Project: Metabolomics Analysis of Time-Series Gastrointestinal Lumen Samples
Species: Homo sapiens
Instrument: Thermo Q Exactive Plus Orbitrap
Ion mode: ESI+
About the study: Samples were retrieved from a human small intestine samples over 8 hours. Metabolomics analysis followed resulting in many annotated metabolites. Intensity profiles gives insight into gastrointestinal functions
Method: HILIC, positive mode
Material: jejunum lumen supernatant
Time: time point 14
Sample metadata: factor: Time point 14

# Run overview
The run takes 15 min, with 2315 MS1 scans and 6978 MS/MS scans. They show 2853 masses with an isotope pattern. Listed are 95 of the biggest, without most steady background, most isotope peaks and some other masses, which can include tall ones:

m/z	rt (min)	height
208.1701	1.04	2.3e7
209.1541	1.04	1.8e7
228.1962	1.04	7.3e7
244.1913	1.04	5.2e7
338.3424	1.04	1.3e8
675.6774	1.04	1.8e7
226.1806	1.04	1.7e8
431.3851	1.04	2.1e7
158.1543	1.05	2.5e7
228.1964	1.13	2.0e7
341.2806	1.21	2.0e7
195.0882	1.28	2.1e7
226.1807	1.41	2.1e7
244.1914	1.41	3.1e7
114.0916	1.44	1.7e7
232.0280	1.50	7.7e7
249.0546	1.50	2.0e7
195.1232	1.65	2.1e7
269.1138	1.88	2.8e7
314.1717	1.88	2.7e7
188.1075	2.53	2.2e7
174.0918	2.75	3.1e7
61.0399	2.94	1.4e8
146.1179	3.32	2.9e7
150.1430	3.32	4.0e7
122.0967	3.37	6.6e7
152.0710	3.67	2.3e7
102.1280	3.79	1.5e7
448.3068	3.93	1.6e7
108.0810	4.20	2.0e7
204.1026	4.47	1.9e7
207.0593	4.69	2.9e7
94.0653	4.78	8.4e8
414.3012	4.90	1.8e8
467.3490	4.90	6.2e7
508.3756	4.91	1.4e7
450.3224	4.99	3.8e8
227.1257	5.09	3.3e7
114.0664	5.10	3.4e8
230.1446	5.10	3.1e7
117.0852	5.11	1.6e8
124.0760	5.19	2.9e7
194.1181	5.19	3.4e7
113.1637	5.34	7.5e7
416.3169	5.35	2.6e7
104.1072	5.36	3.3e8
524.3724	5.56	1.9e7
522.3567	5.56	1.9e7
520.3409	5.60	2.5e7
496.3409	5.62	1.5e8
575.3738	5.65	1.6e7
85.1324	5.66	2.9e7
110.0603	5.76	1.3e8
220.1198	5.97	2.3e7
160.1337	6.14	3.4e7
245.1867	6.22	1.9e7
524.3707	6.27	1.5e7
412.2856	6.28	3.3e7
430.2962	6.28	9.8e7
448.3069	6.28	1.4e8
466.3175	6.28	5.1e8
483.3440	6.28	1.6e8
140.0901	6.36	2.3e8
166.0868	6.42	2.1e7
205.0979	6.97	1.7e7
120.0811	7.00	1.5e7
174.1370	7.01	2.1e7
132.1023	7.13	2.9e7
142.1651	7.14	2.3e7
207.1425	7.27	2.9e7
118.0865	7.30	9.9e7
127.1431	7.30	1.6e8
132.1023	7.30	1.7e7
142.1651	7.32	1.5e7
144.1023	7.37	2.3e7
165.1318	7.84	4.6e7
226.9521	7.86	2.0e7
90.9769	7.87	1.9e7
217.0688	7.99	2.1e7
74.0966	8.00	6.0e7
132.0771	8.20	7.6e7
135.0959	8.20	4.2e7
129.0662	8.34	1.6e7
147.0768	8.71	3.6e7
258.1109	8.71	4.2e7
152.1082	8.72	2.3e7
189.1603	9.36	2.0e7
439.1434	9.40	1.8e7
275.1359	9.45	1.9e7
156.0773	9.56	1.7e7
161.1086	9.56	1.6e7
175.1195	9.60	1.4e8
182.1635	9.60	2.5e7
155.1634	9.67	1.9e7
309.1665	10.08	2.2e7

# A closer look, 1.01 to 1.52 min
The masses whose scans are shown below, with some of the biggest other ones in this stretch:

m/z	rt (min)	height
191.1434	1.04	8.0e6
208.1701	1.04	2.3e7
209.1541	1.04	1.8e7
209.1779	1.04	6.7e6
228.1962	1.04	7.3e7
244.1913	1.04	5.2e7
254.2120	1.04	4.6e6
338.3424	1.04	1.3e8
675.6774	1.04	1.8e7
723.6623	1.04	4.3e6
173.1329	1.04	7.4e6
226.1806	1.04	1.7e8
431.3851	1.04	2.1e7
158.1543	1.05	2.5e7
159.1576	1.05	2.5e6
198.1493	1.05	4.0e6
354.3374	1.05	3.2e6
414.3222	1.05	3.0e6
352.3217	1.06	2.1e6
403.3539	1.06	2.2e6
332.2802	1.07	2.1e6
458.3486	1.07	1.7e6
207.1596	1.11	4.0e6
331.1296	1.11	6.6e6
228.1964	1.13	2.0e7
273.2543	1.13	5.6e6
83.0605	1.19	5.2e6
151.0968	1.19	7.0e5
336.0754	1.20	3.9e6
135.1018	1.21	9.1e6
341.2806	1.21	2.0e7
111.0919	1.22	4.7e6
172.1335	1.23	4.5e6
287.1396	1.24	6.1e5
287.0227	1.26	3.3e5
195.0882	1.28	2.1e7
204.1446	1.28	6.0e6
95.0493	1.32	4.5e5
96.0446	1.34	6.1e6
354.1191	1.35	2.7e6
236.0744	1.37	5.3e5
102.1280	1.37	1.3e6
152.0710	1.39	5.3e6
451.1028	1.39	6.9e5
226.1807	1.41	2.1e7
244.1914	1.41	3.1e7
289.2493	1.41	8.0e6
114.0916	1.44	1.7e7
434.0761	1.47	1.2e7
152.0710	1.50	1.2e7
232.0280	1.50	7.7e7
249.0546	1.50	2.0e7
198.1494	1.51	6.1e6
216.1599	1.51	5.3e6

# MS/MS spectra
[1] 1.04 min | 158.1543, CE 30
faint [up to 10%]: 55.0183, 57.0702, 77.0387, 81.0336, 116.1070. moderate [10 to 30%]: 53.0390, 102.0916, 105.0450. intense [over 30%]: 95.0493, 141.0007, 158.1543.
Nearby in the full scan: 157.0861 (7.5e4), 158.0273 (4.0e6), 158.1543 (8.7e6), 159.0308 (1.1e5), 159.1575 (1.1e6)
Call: C9H20NO+; most likely C9H19NO as [M+H]+. No structure assigned.

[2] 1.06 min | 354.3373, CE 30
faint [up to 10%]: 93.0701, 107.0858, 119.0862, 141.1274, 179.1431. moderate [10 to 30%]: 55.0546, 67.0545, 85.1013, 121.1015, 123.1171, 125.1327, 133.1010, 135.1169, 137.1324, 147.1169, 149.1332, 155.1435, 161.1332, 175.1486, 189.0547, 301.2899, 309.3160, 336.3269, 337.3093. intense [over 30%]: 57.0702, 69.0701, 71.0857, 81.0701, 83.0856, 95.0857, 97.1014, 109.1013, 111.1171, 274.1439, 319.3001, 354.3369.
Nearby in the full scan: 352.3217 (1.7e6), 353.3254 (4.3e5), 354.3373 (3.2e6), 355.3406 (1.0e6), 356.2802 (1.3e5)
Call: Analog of FA 22:1 amide; mass difference +15.9949, +O. Ion C22H44NO2+, neutral C22H43NO2. The link is tentative.
Assigned peaks: 354.3369 precursor; 319.3001 C22H39O+ loss of H2O + NH3; 179.1431 C12H19O+; 149.1332 C11H17+; 141.1274 C9H17O+; 137.1324 C10H17+; 135.1169 C10H15+; 125.1327 C9H17+; 123.1171 C9H15+; 121.1015 C9H13+; 111.1171 C8H15+; 109.1013 C8H13+; 107.0858 C8H11+; 97.1014 C7H13+; 95.0857 C7H11+; 93.0701 C7H9+; 85.1013 C6H13+; 83.0856 C6H11+; 81.0701 C6H9+; 71.0857 C5H11+; 69.0701 C5H9+; 67.0545 C5H7+; 57.0702 C4H9+; 55.0546 C4H7+

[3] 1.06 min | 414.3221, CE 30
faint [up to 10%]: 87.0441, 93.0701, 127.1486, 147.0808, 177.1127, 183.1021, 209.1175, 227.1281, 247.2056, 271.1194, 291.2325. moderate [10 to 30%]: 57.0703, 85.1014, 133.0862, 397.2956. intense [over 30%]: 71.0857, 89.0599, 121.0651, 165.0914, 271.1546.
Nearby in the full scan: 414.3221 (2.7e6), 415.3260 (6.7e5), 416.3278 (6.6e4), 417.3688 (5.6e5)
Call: C23H44NO5+; most likely C23H40O5 as [M+NH4]+. No structure assigned. (p = 0.98).
Assigned peaks: 397.2956 C23H41O5+ loss of NH3; 271.1546 C14H23O5+ loss of C9H21N; 209.1175 C12H17O3+; 165.0914 C10H13O2+; 147.0808 C10H11O+; 121.0651 C8H9O+; 85.1014 C6H13+; 71.0857 C5H11+; 57.0703 C4H9+

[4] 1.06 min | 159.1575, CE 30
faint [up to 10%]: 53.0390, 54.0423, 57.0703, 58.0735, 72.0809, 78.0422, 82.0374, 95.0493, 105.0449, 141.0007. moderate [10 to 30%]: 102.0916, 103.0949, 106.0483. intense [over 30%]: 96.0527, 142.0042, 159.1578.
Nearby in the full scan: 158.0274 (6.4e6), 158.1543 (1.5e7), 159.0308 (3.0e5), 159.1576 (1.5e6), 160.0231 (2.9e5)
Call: Tentative composition C9H20NO+. The selected precursor is its M+1 isotope peak.

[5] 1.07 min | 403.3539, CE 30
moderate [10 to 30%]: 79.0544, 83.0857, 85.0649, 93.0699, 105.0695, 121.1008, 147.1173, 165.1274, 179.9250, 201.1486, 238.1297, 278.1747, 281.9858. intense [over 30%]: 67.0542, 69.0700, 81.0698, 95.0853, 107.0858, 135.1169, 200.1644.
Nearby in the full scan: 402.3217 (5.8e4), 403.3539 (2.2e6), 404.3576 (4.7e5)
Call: Candidate ion formulas, none certain: C22H47N2O4+, score 0.74. If C22H47N2O4+: fragment formulas: 201.1486 C11H21O3+, 200.1644 C11H22NO2+, 165.1274 C11H17O+, 147.1173 C11H15+, 135.1169 C10H15+, 121.1008 C9H13+, 107.0858 C8H11+, 105.0695 C8H9+, 95.0853 C7H11+, 93.0699 C7H9+, 85.0649 C5H9O+, 83.0857 C6H11+, 81.0698 C6H9+, 79.0544 C6H7+, 69.0700 C5H9+, 67.0542 C5H7+.

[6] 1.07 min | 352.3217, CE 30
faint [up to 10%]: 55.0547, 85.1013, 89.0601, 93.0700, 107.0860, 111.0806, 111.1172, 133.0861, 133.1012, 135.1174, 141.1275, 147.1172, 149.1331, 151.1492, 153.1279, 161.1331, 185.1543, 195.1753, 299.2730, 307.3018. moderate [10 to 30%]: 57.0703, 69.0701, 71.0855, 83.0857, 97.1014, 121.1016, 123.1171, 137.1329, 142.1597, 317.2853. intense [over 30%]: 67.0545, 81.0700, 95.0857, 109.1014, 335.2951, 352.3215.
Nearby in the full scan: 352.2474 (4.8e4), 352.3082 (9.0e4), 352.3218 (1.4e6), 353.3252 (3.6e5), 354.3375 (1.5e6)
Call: Tentatively the lipid FA 22:3 (C22H38O2, [M+NH4]+). (p = 0.50).
Assigned peaks: 352.3215 precursor; 335.2951 C22H39O2+ loss of NH3; 317.2853 C22H37O+ loss of H2O + NH3; 195.1753 C13H23O+ loss of C9H19NO; 185.1543 C11H21O2+ loss of C11H21N; 161.1331 C12H17+; 149.1331 C11H17+; 147.1172 C11H15+; 141.1275 C9H17O+; 137.1329 C10H17+; 135.1174 C10H15+; 123.1171 C9H15+; 121.1016 C9H13+; 111.1172 C8H15+; 109.1014 C8H13+; 107.0860 C8H11+; 97.1014 C7H13+; 95.0857 C7H11+; 93.0700 C7H9+; 85.1013 C6H13+; 83.0857 C6H11+; 81.0700 C6H9+; 71.0855 C5H11+; 69.0701 C5H9+; 67.0545 C5H7+; 57.0703 C4H9+; 55.0547 C4H7+

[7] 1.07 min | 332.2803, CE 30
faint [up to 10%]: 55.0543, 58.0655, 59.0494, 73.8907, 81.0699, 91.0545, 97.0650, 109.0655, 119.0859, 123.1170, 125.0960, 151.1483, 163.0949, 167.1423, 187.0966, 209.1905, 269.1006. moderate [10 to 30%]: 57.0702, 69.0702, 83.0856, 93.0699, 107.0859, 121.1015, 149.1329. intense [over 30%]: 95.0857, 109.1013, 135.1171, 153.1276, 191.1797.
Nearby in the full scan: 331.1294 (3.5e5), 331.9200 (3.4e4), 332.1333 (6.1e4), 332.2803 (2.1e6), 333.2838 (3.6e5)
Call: C18H38NO4+; most likely C18H34O4 as [M+NH4]+. No structure assigned. (p = 0.89).
Possible structures for C18H34O4 [M+NH4]+ (probability): 0.29 CC(C)CC(C)(C#CC(C)(CC(C)C)OCCO)OCCO; 0.71 not listed
Assigned peaks: 153.1276 C10H17O+; 149.1329 C11H17+; 135.1171 C10H15+; 125.0960 C8H13O+; 121.1015 C9H13+; 119.0859 C9H11+; 109.1013 C8H13+; 107.0859 C8H11+; 97.0650 C6H9O+; 95.0857 C7H11+; 93.0699 C7H9+; 83.0856 C6H11+; 69.0702 C5H9+; 59.0494 C3H7O+; 57.0702 C4H9+

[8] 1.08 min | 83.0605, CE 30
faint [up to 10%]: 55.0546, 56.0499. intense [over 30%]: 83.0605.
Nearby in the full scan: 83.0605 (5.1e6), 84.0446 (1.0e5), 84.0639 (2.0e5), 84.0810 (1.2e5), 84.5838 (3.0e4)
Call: C4H7N2+; most likely C4H6N2 as [M+H]+. No structure assigned. (p = 0.93).
Possible structures for C4H6N2 [M+H]+ (probability): 0.35 Fomepizole, Cc1cn[nH]c1; 0.05 4-methylimidazole, Cc1cnc[nH]1; 0.04 N-methylpyrazole, Cn1cccn1; 0.03 5-methyl-1H-pyrazole, Cc1ccn[nH]1; 0.03 1-Methylimidazole, Cn1ccnc1; 0.50 not listed
Assigned peaks: 83.0605 precursor; 56.0499 C3H6N+ loss of HCN

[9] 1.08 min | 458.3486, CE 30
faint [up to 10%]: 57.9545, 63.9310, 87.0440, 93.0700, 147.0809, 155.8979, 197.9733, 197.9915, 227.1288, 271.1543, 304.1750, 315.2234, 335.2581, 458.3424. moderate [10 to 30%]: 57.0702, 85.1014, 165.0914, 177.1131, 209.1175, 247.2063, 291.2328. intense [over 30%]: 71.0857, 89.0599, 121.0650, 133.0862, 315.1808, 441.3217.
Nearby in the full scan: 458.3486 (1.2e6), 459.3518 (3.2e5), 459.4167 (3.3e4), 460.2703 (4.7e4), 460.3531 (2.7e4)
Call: C25H48NO6+; most likely C25H44O6 as [M+NH4]+. No structure assigned. (p = 0.98). Likely class: Benzene and substituted derivatives.
Possible structures for C25H44O6 [M+NH4]+ (probability): 0.28 CCCCCCC(C)(C)c1ccc(OCCOCCOCCOCCOCCO)cc1; 0.14 CCCCCCCCCc1ccc(OCCOCCOCCOCCOCCO)cc1; 0.58 not listed
Assigned peaks: 441.3217 C25H45O6+ loss of NH3; 315.1808 C16H27O6+ loss of C9H21N; 247.2063 C17H27O+; 227.1288 C12H19O4+; 209.1175 C12H17O3+; 165.0914 C10H13O2+; 147.0809 C10H11O+; 121.0650 C8H9O+; 85.1014 C6H13+; 71.0857 C5H11+; 57.0702 C4H9+

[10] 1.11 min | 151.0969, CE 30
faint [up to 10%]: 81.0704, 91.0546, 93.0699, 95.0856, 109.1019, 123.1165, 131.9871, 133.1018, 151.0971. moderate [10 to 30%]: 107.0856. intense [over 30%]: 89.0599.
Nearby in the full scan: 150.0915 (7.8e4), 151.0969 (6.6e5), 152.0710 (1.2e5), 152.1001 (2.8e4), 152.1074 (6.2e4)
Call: Likely Triethylene glycol, OCCOCCOCCO (C6H14O4, [M+H]+). (p = 0.76). Likely class: Organooxygen compounds.
Possible structures for C6H14O4 [M+H]+ (probability): 0.76 Triethylene glycol, OCCOCCOCCO; 0.24 not listed
Assigned peaks: 151.0971 precursor; 89.0599 C4H9O2+ loss of C2H6O2

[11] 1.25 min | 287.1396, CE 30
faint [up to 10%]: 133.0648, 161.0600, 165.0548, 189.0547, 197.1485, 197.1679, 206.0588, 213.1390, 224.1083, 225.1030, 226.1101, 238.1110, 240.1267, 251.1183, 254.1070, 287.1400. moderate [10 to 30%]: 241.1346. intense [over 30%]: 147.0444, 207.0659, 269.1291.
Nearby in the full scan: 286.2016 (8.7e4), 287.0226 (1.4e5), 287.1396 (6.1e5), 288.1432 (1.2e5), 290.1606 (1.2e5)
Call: C16H19N2O3+; most likely C16H18N2O3 as [M+H]+. No structure assigned. (p = 0.86).
Assigned peaks: 287.1400 precursor; 269.1291 C16H17N2O2+ loss of H2O; 251.1183 C16H15N2O+ loss of 2 H2O; 241.1346 C15H17N2O+ loss of CH2O2; 225.1030 C14H13N2O+ loss of C2H6O2; 165.0548 C9H9O3+ loss of C7H10N2; 161.0600 C10H9O2+ loss of C6H10N2O; 147.0444 C9H7O2+ loss of C7H12N2O

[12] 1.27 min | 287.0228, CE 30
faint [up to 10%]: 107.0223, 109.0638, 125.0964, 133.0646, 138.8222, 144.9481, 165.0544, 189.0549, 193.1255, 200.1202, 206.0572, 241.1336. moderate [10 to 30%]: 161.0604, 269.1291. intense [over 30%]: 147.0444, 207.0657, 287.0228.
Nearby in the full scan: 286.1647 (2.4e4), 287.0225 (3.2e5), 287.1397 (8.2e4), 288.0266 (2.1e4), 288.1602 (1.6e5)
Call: Mass differences fit SO3 to 207.0657. Candidate ion formulas, none certain: C11H11O7S+, score 0.46.

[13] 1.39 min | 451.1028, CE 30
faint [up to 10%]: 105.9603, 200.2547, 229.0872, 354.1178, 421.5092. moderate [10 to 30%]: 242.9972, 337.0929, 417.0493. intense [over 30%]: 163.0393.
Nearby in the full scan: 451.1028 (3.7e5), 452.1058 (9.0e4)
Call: The ion is C16H23N2O11S+. Another ion of the same compound would help confirm this. (p = 0.93).
Assigned peaks: 242.9972 C9H7O6S+; 229.0872 C14H13O3+; 163.0393 C9H7O3+; 105.9603 CNO3S+

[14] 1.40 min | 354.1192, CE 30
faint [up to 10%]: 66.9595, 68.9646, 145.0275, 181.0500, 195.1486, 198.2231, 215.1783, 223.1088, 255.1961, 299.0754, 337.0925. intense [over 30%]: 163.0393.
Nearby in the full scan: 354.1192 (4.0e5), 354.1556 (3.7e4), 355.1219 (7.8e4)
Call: C16H20NO8+; most likely C16H16O8 as [M+NH4]+. No structure assigned. (p = 0.97).
Assigned peaks: 337.0925 C16H17O8+ loss of NH3; 181.0500 C9H9O4+ loss of C7H11NO4; 163.0393 C9H7O3+ loss of C7H13NO5

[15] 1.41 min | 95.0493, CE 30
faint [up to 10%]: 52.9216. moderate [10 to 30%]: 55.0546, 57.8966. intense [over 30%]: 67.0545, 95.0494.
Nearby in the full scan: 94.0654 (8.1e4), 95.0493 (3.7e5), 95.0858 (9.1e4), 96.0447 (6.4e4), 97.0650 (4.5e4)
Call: The ion is C6H7O+. (p = 0.98).
Assigned peaks: 95.0494 precursor; 67.0545 C5H7+ loss of CO

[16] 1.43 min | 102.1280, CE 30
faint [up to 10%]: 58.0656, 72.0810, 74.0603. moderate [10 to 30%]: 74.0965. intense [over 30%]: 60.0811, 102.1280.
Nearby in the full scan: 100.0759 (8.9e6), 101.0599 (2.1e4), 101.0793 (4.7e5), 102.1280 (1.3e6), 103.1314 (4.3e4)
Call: The ion is C6H16N+. (p = 1.00). Likely class: Organonitrogen compounds.
Assigned peaks: 102.1280 precursor; 74.0965 C4H12N+ loss of C2H4; 72.0810 C4H10N+ loss of C2H6; 60.0811 C3H10N+ loss of C3H6; 58.0656 C3H8N+ loss of C3H8

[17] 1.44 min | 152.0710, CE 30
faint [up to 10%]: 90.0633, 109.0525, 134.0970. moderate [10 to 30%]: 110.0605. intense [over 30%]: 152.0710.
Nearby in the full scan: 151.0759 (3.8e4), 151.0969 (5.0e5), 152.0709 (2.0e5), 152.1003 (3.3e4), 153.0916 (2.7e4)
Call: The ion is C8H10NO2+. Possibly formed in the source. (p = 1.00).
Assigned peaks: 152.0710 precursor; 110.0605 C6H8NO+ loss of C2H2O; 109.0525 C6H7NO+•

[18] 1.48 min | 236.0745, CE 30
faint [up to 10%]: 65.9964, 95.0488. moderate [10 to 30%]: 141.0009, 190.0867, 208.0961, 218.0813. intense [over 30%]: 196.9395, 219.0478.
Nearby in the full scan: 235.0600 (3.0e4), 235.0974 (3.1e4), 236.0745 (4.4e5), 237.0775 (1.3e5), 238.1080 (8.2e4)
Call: Best structure, with high confidence: Diphenylsulfone, O=S(=O)(c1ccccc1)c1ccccc1 (C12H10O2S, [M+NH4]+). (p = 0.91).
Possible structures for C12H10O2S [M+NH4]+ (probability): 0.91 Diphenylsulfone, O=S(=O)(c1ccccc1)c1ccccc1; 0.09 not listed
Assigned peaks: 219.0478 C12H11O2S+ loss of NH3; 190.0867 C11H12NO2+ loss of CH2S; 141.0009 C6H5O2S+ loss of C6H9N; 95.0488 C6H7O+ loss of C6H7NOS

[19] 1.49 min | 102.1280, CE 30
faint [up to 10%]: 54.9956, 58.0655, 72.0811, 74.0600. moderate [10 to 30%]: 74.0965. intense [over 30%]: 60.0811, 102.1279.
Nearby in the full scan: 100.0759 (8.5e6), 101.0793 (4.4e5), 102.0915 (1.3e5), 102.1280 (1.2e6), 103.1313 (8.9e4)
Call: The ion is C6H16N+. (p = 1.00).
Assigned peaks: 102.1279 precursor; 74.0965 C4H12N+ loss of C2H4; 72.0811 C4H10N+ loss of C2H6; 60.0811 C3H10N+ loss of C3H6; 58.0655 C3H8N+ loss of C3H8

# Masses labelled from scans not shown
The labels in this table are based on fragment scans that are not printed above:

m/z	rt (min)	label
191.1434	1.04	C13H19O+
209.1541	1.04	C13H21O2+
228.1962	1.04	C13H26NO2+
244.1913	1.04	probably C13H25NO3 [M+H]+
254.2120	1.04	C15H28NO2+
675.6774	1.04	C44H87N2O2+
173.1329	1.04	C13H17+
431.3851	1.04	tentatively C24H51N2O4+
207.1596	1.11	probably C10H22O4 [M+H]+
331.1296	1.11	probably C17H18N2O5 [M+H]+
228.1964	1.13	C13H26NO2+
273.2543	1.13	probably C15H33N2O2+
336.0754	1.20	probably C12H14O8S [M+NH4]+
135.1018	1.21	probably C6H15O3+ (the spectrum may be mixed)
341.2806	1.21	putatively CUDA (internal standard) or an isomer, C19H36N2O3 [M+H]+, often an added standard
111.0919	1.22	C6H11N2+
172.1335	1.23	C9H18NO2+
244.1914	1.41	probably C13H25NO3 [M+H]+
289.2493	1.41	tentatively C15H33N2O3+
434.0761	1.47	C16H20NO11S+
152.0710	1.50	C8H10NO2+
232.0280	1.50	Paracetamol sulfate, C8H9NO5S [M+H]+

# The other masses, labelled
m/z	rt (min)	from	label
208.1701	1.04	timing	probably [M+H-2H2O]+ of the molecule that gives 244.1913 (C13H25NO3)
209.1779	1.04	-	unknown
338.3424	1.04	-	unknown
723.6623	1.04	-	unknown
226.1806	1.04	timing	probably [M+H-H2O]+ of the molecule that gives 244.1913 (C13H25NO3)
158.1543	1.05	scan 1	probably C9H19NO [M+H]+
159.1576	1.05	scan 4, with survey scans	probably an isotope peak of 158.1543
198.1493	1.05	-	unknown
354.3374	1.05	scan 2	C22H44NO2+
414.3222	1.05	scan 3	probably C23H40O5 [M+NH4]+
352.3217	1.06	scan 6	tentatively FA 22:3, C22H38O2 [M+NH4]+
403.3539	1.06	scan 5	unknown
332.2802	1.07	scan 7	probably C18H34O4 [M+NH4]+
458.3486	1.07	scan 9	probably C25H44O6 [M+NH4]+
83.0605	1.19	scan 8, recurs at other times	probably C4H6N2 [M+H]+ (perhaps background, or a peak's tail)
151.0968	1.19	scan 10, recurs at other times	likely Triethylene glycol, C6H14O4 [M+H]+, usually a lab contaminant (perhaps background, or a peak's tail)
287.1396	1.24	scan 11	probably C16H18N2O3 [M+H]+
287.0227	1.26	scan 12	unknown
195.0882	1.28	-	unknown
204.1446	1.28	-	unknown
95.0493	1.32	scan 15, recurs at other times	C6H7O+ (perhaps background, or a peak's tail)
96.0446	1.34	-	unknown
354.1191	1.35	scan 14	probably C16H16O8 [M+NH4]+
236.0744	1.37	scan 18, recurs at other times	Diphenylsulfone, C12H10O2S [M+NH4]+, usually a lab contaminant (perhaps background, or a peak's tail)
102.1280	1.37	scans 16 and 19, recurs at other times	C6H16N+ (perhaps background, or a peak's tail)
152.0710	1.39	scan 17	C8H10NO2+
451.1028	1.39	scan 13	probably C16H23N2O11S+
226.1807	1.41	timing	probably [M+H-H2O]+ of the molecule that gives 244.1914 (C13H25NO3)
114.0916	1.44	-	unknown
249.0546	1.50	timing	probably [M+NH4]+ of the molecule that gives 232.0280 (Paracetamol sulfate)
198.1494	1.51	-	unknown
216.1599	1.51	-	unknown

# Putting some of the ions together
- At 1.04 min, 3 masses probably come from one molecule, C13H25NO3: 244.1913 [M+H]+, 226.1806 [M+H-H2O]+ and 208.1701 [M+H-2H2O]+.
- At 1.41 min, 2 masses probably come from one molecule, C13H25NO3: 244.1914 [M+H]+ and 226.1807 [M+H-H2O]+.
- At 1.50 min, 2 masses probably come from one molecule, Paracetamol sulfate (C8H9NO5S): 232.0280 [M+H]+ and 249.0546 [M+NH4]+.